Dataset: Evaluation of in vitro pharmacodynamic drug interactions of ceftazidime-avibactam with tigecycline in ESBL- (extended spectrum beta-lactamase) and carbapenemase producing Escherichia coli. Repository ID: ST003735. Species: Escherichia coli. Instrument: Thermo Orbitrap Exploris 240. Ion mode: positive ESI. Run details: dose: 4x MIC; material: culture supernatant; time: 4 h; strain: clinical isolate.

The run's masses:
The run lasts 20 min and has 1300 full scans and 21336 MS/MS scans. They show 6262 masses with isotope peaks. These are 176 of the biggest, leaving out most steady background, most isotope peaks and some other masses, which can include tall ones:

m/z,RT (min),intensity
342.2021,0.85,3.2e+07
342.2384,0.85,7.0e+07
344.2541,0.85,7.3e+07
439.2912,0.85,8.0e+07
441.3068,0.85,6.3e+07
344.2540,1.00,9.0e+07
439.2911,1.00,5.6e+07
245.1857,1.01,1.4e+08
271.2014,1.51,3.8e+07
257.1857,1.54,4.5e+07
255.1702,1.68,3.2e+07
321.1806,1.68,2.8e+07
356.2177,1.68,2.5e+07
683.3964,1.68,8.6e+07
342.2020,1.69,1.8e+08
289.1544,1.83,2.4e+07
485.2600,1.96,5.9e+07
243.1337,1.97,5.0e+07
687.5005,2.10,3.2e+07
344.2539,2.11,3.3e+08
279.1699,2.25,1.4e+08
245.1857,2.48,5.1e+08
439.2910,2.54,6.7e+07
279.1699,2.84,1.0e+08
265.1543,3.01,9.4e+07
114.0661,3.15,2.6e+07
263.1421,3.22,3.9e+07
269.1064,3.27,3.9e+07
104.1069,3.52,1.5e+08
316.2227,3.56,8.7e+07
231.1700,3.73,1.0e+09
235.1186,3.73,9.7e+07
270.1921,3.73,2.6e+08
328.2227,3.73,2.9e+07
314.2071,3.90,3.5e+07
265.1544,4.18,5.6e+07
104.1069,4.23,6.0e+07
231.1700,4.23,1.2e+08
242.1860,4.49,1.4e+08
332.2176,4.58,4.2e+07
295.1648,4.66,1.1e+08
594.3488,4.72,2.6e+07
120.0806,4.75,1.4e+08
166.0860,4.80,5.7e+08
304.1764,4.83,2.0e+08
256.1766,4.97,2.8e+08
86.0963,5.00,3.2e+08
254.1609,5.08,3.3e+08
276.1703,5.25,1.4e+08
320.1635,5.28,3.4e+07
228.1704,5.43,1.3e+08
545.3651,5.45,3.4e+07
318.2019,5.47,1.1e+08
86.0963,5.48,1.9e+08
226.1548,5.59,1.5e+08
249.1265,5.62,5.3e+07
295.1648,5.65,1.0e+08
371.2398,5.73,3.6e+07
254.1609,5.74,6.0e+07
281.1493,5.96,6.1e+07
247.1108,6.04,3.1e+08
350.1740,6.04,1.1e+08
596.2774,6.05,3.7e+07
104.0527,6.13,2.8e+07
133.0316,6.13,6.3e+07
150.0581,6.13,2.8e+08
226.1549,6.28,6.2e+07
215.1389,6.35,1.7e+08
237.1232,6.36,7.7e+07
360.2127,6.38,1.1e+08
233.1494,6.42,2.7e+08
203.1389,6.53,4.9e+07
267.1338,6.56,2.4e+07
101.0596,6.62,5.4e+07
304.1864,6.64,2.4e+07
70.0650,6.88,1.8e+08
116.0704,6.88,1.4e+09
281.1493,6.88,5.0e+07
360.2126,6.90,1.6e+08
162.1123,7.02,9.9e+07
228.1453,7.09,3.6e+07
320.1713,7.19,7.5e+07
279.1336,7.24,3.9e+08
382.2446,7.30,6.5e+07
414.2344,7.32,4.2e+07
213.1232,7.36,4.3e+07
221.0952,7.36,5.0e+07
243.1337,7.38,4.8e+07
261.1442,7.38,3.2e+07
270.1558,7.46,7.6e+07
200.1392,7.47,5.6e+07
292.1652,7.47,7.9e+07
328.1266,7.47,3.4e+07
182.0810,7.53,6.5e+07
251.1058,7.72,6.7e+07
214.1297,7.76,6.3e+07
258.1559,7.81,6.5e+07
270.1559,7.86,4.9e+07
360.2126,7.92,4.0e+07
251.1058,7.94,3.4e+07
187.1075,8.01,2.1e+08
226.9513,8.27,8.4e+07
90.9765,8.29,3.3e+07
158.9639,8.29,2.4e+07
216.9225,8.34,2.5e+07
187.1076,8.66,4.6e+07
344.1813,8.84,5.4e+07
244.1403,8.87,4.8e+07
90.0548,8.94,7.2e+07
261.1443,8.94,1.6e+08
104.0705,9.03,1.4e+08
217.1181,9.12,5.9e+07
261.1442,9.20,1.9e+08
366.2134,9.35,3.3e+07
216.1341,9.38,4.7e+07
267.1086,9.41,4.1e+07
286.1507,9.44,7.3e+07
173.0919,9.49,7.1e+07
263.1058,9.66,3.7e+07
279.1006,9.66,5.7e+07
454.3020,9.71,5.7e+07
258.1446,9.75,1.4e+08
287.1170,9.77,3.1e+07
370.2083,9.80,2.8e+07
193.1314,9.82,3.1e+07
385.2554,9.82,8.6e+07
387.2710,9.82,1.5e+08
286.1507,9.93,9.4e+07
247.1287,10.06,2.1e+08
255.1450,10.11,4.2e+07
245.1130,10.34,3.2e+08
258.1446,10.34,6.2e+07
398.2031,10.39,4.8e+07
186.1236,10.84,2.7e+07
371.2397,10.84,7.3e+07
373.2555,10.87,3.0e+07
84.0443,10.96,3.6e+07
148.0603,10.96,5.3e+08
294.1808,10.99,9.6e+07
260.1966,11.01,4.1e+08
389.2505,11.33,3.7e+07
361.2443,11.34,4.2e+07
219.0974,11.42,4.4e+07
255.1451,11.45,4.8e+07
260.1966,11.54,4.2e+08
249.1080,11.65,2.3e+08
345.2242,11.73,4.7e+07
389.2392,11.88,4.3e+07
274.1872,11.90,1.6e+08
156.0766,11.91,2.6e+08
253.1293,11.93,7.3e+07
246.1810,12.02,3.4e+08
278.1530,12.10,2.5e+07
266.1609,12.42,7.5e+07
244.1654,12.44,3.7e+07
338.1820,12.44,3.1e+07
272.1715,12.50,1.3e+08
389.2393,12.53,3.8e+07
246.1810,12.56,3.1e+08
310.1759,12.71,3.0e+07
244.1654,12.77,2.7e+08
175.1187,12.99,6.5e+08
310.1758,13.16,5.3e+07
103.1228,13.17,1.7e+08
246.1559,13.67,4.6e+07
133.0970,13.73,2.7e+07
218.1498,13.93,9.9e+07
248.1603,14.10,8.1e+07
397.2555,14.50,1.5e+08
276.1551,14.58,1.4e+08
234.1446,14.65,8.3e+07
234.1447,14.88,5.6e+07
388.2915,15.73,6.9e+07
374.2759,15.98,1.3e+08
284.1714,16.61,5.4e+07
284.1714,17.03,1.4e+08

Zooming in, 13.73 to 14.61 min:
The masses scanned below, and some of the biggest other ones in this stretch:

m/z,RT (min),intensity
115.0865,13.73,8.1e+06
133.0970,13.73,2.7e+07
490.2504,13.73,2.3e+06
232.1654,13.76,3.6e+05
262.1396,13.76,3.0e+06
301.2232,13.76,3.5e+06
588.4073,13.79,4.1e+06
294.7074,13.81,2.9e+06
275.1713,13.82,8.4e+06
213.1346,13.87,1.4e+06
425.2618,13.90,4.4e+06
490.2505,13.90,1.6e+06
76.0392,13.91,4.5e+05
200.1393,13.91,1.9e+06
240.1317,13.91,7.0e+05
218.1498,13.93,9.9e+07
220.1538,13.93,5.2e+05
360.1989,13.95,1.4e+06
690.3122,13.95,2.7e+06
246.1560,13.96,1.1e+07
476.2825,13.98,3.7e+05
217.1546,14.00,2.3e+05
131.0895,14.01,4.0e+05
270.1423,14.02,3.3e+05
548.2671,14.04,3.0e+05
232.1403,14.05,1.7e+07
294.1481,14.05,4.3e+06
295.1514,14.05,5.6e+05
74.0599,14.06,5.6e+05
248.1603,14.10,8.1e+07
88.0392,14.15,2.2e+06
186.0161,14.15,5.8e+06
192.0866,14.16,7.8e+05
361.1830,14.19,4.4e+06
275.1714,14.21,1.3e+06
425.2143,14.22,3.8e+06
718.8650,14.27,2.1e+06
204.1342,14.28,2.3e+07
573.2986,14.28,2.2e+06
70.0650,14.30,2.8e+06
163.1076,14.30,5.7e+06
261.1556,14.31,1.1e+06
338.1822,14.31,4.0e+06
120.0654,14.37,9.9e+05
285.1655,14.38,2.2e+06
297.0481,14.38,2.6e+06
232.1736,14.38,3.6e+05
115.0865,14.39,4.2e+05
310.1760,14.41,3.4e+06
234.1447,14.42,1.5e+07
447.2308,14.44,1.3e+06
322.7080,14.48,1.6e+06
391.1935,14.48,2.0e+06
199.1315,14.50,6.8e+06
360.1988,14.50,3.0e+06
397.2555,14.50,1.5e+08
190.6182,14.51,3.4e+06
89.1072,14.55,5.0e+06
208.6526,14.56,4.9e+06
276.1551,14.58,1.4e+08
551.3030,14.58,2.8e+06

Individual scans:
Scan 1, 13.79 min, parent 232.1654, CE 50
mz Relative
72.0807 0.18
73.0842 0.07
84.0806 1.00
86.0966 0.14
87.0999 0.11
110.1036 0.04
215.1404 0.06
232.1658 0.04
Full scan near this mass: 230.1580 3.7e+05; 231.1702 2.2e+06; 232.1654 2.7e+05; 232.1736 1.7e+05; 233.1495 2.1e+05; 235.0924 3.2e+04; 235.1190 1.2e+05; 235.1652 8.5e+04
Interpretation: The ion is C10H22N3O3+. Class: Carboxylic acids and derivatives.
Assigned peaks: 72.0807 C4H10N+ loss of C6H12N2O3; 84.0806 C5H10N+ loss of C5H12N2O3; 86.0966 C5H12N+ loss of C5H10N2O3; 232.1658 C10H22N3O3+ (precursor)

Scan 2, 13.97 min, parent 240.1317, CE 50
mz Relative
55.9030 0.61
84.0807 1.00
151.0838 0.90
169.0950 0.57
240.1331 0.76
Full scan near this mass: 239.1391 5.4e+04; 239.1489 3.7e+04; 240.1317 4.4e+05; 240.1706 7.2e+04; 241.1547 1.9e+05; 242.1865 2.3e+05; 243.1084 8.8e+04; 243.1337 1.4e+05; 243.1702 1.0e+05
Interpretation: [M+Na]+ of C9H19N3O3; a weak lead is lysyl-alanine, CC(NC(=O)C(N)CCCCN)C(=O)O or something close to it. Class: Carboxylic acids and derivatives. Another ion of the same compound would help confirm this.
Assigned peaks: 84.0807 C5H10N+ loss of C4H9N2NaO3; 151.0838 C6H12N2NaO+ loss of C3H7NO2; 169.0950 C6H14N2NaO2+ loss of C3H5NO; 240.1331 C9H19N3NaO3+ (precursor)

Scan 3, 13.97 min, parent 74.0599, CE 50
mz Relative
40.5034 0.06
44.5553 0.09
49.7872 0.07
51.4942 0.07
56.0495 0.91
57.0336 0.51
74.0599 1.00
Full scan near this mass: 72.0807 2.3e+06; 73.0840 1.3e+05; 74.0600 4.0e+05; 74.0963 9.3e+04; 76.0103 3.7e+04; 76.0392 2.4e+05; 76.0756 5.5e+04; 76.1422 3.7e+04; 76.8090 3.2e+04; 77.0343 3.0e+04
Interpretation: Ion C3H8NO+, likely [M+H]+ of C3H7NO; structure open.
Structure candidates for C3H7NO [M+H]+, most likely first: Aminoacetone, CC(=O)CN 0.39; Propanamide, CCC(N)=O 0.09; 2-aminoprop-2-en-1-ol, C=C(N)CO 0.03; something else 0.49
Assigned peaks: 56.0495 C3H6N+ loss of H2O; 57.0336 C3H5O+ loss of NH3; 74.0599 C3H8NO+ (precursor)

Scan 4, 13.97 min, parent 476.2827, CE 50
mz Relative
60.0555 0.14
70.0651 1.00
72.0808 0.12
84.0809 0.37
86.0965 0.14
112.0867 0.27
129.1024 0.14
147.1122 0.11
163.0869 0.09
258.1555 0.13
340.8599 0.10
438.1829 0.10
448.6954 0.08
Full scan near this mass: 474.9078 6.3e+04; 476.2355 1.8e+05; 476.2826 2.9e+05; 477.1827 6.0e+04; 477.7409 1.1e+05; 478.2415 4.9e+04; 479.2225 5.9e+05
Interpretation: Tentative composition C19H38N7O7+.
Assigned peaks: 70.0651 C4H8N+; 72.0808 C4H10N+; 84.0809 C5H10N+; 86.0965 C5H12N+; 112.0867 C5H10N3+; 129.1024 C6H13N2O+; 147.1122 C6H15N2O2+; 163.0869 C9H11N2O+; 258.1555 C10H20N5O3+

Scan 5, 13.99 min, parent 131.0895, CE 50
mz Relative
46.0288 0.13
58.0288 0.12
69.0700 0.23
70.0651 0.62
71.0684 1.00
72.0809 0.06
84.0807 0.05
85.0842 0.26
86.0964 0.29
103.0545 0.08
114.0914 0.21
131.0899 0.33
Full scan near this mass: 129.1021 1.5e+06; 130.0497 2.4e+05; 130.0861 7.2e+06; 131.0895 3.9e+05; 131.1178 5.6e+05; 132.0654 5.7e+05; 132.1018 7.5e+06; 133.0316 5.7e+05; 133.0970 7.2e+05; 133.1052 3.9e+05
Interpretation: The ion is C6H12NO2+. The selected precursor is its M+1 isotope peak. The spectrum may be mixed.

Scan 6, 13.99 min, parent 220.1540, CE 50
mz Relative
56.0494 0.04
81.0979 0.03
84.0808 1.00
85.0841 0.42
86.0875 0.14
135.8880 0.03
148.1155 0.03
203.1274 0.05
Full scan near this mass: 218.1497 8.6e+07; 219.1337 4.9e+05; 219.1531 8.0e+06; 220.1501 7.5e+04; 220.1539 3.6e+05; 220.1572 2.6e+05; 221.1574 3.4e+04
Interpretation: Tentative composition C10H22NO4+.
Assigned peaks: 84.0808 C5H10N+ loss of C5H12O4; 203.1274 C10H19O4+ loss of NH3

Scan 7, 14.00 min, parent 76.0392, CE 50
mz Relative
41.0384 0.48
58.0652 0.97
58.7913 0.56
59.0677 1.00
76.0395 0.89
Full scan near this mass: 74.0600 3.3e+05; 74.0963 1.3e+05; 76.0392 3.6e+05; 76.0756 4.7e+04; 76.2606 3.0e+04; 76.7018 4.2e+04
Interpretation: Tentative composition C2H6NO2+. Some main peaks are unassigned, so the spectrum may be mixed.

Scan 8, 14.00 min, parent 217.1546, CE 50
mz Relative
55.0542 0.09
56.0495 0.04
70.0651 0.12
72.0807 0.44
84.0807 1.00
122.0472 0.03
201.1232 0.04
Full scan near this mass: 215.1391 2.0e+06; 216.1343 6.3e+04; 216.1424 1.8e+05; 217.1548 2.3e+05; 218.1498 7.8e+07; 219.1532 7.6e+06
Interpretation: By mass alone: 84.0807 C5H10N+, 72.0807 C4H10N+, 70.0651 C4H8N+, 55.0542 C4H7+. Often a marker: 84.0807 (lysine or pipecolate immonium); isomers are possible.

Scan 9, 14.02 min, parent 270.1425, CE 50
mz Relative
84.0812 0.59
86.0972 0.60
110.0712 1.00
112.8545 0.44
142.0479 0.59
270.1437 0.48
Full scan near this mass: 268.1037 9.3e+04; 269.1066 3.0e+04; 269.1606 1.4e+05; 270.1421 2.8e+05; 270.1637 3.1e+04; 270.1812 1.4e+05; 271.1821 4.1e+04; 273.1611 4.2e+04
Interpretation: Tentative composition C10H21N3NaO4+. Class: Carboxylic acids and derivatives. This scan alone may not settle the call.
Structure candidates for C10H21N3O4 [M+Na]+, most likely first: Lysyl threonine, CC(O)C(NC(=O)C(N)CCCCN)C(=O)O 0.10; something else 0.90
Assigned peaks: 84.0812 C5H10N+ loss of C5H11N2NaO4; 86.0972 C5H12N+ loss of C5H9N2NaO4; 110.0712 C5H8N3+; 142.0479 C4H9NNaO3+ loss of C6H12N2O; 270.1437 C10H21N3NaO4+ (precursor)

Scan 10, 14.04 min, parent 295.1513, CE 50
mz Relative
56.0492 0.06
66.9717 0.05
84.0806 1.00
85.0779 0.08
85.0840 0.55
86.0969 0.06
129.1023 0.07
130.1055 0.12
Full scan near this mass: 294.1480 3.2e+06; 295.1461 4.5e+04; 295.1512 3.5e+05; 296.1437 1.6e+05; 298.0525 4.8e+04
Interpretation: Ion C11H24N3O4S+, likely [M+H]+ of C11H23N3O4S; structure open. The selected precursor is its M+1 isotope peak.

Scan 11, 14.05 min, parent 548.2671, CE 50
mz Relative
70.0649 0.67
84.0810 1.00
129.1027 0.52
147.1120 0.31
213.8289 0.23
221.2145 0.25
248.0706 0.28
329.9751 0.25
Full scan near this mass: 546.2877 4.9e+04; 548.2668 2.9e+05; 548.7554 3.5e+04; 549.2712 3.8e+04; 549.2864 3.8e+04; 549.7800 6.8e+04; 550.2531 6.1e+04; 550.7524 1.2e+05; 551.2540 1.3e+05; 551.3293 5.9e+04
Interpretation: By mass alone: 84.0810 C5H10N+, 70.0649 C4H8N+. Often a marker: 84.0810 (lysine or pipecolate immonium), 70.0649 (proline immonium); isomers are possible.

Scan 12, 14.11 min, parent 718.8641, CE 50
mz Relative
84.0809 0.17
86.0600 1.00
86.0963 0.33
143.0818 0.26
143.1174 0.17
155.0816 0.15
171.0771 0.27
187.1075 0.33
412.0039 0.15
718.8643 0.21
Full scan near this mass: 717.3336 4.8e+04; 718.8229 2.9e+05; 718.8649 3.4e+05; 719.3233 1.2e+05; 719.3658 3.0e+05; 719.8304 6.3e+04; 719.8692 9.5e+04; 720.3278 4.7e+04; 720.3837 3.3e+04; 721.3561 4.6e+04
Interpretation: By mass alone: 155.0816 C7H11N2O2+, 143.1174 C7H15N2O+, 143.0818 C6H11N2O2+, 86.0963 C5H12N+, 86.0600 C4H8NO+, 84.0809 C5H10N+. Often a marker: 86.0963 (leucine or isoleucine immonium), 84.0809 (lysine or pipecolate immonium); isomers are possible. The spectrum may be mixed.

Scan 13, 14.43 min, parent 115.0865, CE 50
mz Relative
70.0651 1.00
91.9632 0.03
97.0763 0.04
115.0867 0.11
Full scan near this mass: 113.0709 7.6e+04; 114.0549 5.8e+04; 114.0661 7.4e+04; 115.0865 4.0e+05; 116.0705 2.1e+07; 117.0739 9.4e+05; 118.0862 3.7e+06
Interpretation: The ion is C5H11N2O+. Class: Carboxylic acids and derivatives.
Assigned peaks: 70.0651 C4H8N+ loss of CH3NO; 97.0763 C5H9N2+ loss of H2O; 115.0867 C5H11N2O+ (precursor)

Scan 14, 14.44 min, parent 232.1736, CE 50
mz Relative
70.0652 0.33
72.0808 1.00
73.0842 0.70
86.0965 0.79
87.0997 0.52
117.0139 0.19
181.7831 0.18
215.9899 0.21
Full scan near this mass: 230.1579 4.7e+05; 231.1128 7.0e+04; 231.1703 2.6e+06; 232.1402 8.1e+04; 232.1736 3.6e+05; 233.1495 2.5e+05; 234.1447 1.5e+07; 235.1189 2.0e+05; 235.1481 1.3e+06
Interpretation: [M+H]+ of C11H22N2O3; a weak lead is ValylIsoleucine, CCC(C)C(NC(=O)C(N)C(C)C)C(=O)O or something close to it. Class: Carboxylic acids and derivatives. The selected precursor is its M+1 isotope peak.

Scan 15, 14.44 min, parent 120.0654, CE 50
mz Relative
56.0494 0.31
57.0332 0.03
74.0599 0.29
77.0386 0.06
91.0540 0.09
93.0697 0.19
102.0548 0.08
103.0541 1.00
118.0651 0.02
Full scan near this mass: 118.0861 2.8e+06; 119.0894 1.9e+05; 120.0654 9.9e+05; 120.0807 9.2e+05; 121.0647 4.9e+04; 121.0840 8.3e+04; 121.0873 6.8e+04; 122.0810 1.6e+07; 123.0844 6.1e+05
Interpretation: The ion is C4H10NO3+.

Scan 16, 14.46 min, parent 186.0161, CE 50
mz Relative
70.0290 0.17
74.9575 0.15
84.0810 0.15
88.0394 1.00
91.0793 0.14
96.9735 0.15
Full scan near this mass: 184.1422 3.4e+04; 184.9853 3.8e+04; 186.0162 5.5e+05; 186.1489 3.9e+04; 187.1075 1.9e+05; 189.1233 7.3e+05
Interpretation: [M+H]+ of C3H8NO6P, probably O-phosphoserine, NC(COP(=O)(O)O)C(=O)O. This scan alone may not settle the call.
Structure candidates for C3H8NO6P [M+H]+, most likely first: O-phosphoserine, NC(COP(=O)(O)O)C(=O)O 0.79; something else 0.21
Assigned peaks: 70.0290 C3H4NO+; 88.0394 C3H6NO2+ loss of H3PO4

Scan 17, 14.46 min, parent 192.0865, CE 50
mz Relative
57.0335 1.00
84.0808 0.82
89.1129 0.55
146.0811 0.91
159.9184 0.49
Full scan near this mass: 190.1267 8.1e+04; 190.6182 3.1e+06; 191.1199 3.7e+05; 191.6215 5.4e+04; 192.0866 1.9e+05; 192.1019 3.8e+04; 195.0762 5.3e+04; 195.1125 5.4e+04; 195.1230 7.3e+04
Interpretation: Ion C7H14NO5+, likely [M+H]+ of C7H13NO5; structure open.
Structure candidates for C7H13NO5 [M+H]+, most likely first: C[N+](C)([O-])C(CCC(=O)O)C(=O)O (in silico) 0.07; 4-amino-2-ethyl-2-hydroxypentanedioic acid, CCC(O)(CC(N)C(=O)O)C(=O)O 0.05; something else 0.88
Assigned peaks: 57.0335 C3H5O+ loss of C4H9NO4; 84.0808 C5H10N+ loss of C2H4O5; 146.0811 C6H12NO3+ loss of CH2O2

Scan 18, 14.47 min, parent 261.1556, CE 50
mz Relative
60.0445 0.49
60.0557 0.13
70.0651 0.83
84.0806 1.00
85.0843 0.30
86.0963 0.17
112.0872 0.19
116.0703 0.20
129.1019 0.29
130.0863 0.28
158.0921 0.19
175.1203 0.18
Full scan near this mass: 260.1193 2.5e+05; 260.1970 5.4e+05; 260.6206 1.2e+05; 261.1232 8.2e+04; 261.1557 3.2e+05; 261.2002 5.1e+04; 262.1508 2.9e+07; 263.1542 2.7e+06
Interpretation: By mass alone: 158.0921 C6H12N3O2+, 130.0863 C6H12NO2+, 129.1019 C6H13N2O+, 116.0703 C5H10NO2+, 112.0872 C5H10N3+, 86.0963 C5H12N+, 84.0806 C5H10N+, 70.0651 C4H8N+, 60.0445 C2H6NO+. Often a marker: 86.0963 (leucine or isoleucine immonium), 84.0806 (lysine or pipecolate immonium), 70.0651 (proline immonium); isomers are possible.

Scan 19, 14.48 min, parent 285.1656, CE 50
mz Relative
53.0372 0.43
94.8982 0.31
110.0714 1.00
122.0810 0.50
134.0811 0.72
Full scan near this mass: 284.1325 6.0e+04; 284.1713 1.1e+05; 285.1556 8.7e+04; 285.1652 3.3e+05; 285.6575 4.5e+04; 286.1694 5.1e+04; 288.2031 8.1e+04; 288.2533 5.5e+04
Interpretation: Tentative composition C10H25N2O7+. This scan alone may not settle the call.

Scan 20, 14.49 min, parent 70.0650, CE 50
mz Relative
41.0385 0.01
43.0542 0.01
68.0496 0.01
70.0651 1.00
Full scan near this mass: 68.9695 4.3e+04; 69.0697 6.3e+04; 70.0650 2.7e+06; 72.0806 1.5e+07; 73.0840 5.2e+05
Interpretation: The ion is C4H8N+. May be an in-source fragment.
Assigned peaks: 41.0385 C3H5+ loss of CH3N; 43.0542 C3H7+ loss of HCN; 70.0651 C4H8N+ (precursor)

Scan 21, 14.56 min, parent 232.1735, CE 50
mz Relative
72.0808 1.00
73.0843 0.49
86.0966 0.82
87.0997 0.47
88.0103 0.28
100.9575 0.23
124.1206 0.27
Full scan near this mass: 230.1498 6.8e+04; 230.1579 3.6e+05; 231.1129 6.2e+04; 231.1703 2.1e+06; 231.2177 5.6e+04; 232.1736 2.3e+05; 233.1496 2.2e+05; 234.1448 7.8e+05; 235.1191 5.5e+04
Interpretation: [M+H]+ of C11H22N2O3; a weak lead is ValylIsoleucine, CCC(C)C(NC(=O)C(N)C(C)C)C(=O)O or something close to it. Class: Carboxylic acids and derivatives. The selected precursor is its M+1 isotope peak.

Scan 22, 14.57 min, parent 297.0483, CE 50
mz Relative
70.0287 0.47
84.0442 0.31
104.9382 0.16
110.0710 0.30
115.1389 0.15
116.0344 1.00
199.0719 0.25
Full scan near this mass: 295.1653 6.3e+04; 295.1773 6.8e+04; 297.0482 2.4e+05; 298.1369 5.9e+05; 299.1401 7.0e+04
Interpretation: Tentative composition C8H14N2O8P+.
Structure candidates for C8H13N2O8P [M+H]+, most likely first: O=C1CCC(C(=O)NC(COP(=O)(O)O)C(=O)O)N1 (in silico) 0.16; something else 0.84
Assigned peaks: 70.0287 C3H4NO+; 84.0442 C4H6NO+; 116.0344 C4H6NO3+ loss of C4H8NO5P; 199.0719 C8H11N2O4+ loss of H3PO4

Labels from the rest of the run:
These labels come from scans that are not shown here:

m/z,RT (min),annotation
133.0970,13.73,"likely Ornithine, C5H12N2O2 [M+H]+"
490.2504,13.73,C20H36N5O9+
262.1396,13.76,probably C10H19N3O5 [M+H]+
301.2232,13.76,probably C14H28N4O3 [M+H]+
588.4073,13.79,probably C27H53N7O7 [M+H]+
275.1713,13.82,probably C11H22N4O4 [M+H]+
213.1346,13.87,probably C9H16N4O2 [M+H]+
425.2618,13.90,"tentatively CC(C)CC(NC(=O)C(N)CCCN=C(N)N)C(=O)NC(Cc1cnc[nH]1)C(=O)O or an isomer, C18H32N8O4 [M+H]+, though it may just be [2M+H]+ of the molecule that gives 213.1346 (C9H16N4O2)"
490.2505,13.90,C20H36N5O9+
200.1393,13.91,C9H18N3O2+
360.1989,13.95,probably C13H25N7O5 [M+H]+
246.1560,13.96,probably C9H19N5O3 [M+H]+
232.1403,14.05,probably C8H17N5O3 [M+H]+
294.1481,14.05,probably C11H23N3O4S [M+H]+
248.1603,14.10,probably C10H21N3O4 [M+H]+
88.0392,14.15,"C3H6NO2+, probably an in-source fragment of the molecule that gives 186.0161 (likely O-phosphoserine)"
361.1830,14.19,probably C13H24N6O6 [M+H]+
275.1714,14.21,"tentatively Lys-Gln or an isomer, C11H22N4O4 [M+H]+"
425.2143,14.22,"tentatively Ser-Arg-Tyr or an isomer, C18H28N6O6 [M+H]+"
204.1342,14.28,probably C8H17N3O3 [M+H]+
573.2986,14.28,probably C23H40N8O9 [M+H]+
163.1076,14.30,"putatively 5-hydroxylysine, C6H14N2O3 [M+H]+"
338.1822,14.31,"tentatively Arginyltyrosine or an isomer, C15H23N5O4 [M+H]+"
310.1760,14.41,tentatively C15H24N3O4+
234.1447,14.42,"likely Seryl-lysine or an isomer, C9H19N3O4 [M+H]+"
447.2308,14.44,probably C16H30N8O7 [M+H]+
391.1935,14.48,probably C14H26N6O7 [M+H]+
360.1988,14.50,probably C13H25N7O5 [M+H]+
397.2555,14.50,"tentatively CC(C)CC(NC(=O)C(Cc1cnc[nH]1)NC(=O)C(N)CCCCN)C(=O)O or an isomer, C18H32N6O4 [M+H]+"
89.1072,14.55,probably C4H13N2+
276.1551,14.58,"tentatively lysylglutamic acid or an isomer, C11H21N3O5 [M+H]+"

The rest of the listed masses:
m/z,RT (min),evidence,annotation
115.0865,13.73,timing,probably [M+H-H2O]+ of the molecule that gives 133.0970 (likely Ornithine)
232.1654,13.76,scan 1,C10H22N3O3+
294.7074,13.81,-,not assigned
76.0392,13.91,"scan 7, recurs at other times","tentatively C2H6NO2+ (the spectrum may be mixed) (perhaps background, or a peak's tail)"
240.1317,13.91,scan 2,"tentatively lysyl-alanine or an isomer, C9H19N3O3 [M+Na]+"
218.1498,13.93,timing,probably [M+H]+ of the molecule that gives 240.1317 (tentatively lysyl-alanine or an isomer)
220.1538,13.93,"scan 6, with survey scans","probably an isotope peak of 218.1498, and not the ion that its scan alone suggests"
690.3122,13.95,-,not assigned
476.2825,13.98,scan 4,tentatively C19H38N7O7+
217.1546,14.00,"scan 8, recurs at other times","not assigned (perhaps background, or a peak's tail)"
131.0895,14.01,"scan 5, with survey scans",probably an isotope peak of 130.0861
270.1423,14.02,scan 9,tentatively C10H21N3NaO4+
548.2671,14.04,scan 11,not assigned
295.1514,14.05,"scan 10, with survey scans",probably an isotope peak of 294.1481
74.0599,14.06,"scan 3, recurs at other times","probably C3H7NO [M+H]+ (perhaps background, or a peak's tail)"
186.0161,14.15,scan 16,"likely O-phosphoserine, C3H8NO6P [M+H]+"
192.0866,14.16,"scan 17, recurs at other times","probably C7H13NO5 [M+H]+ (perhaps background, or a peak's tail)"
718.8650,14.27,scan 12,not assigned
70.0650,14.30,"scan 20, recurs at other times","C4H8N+ (perhaps background, or a peak's tail)"
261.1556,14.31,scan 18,not assigned
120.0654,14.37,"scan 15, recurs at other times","probably C4H10NO3+ (perhaps background, or a peak's tail)"
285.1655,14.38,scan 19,tentatively C10H25N2O7+
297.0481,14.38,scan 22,tentatively C8H14N2O8P+
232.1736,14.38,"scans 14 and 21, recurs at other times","perhaps an isotope peak of C11H23N2O3+ (perhaps background, or a peak's tail)"
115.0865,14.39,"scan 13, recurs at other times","C5H11N2O+ (perhaps background, or a peak's tail)"
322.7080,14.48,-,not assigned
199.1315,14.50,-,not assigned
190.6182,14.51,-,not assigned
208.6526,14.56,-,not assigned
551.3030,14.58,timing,probably [2M+H]+ of the molecule that gives 276.1551 (tentatively lysylglutamic acid or an isomer)

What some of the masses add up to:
- At 13.73 min, 2 masses probably come from one molecule, likely Ornithine (C5H12N2O2): 133.0970 [M+H]+ and 115.0865 [M+H-H2O]+.
- At 13.91 min, 2 masses probably come from one molecule, tentatively lysyl-alanine or an isomer (C9H19N3O3): 240.1317 [M+Na]+ and 218.1498 [M+H]+.
- At 14.15 min, 2 masses probably come from one molecule, likely O-phosphoserine (C3H8NO6P): 186.0161 [M+H]+ and 88.0392 fragment.
- At 14.58 min, 2 masses probably come from one molecule, tentatively lysylglutamic acid or an isomer (C11H21N3O5): 276.1551 [M+H]+ and 551.3030 [2M+H]+.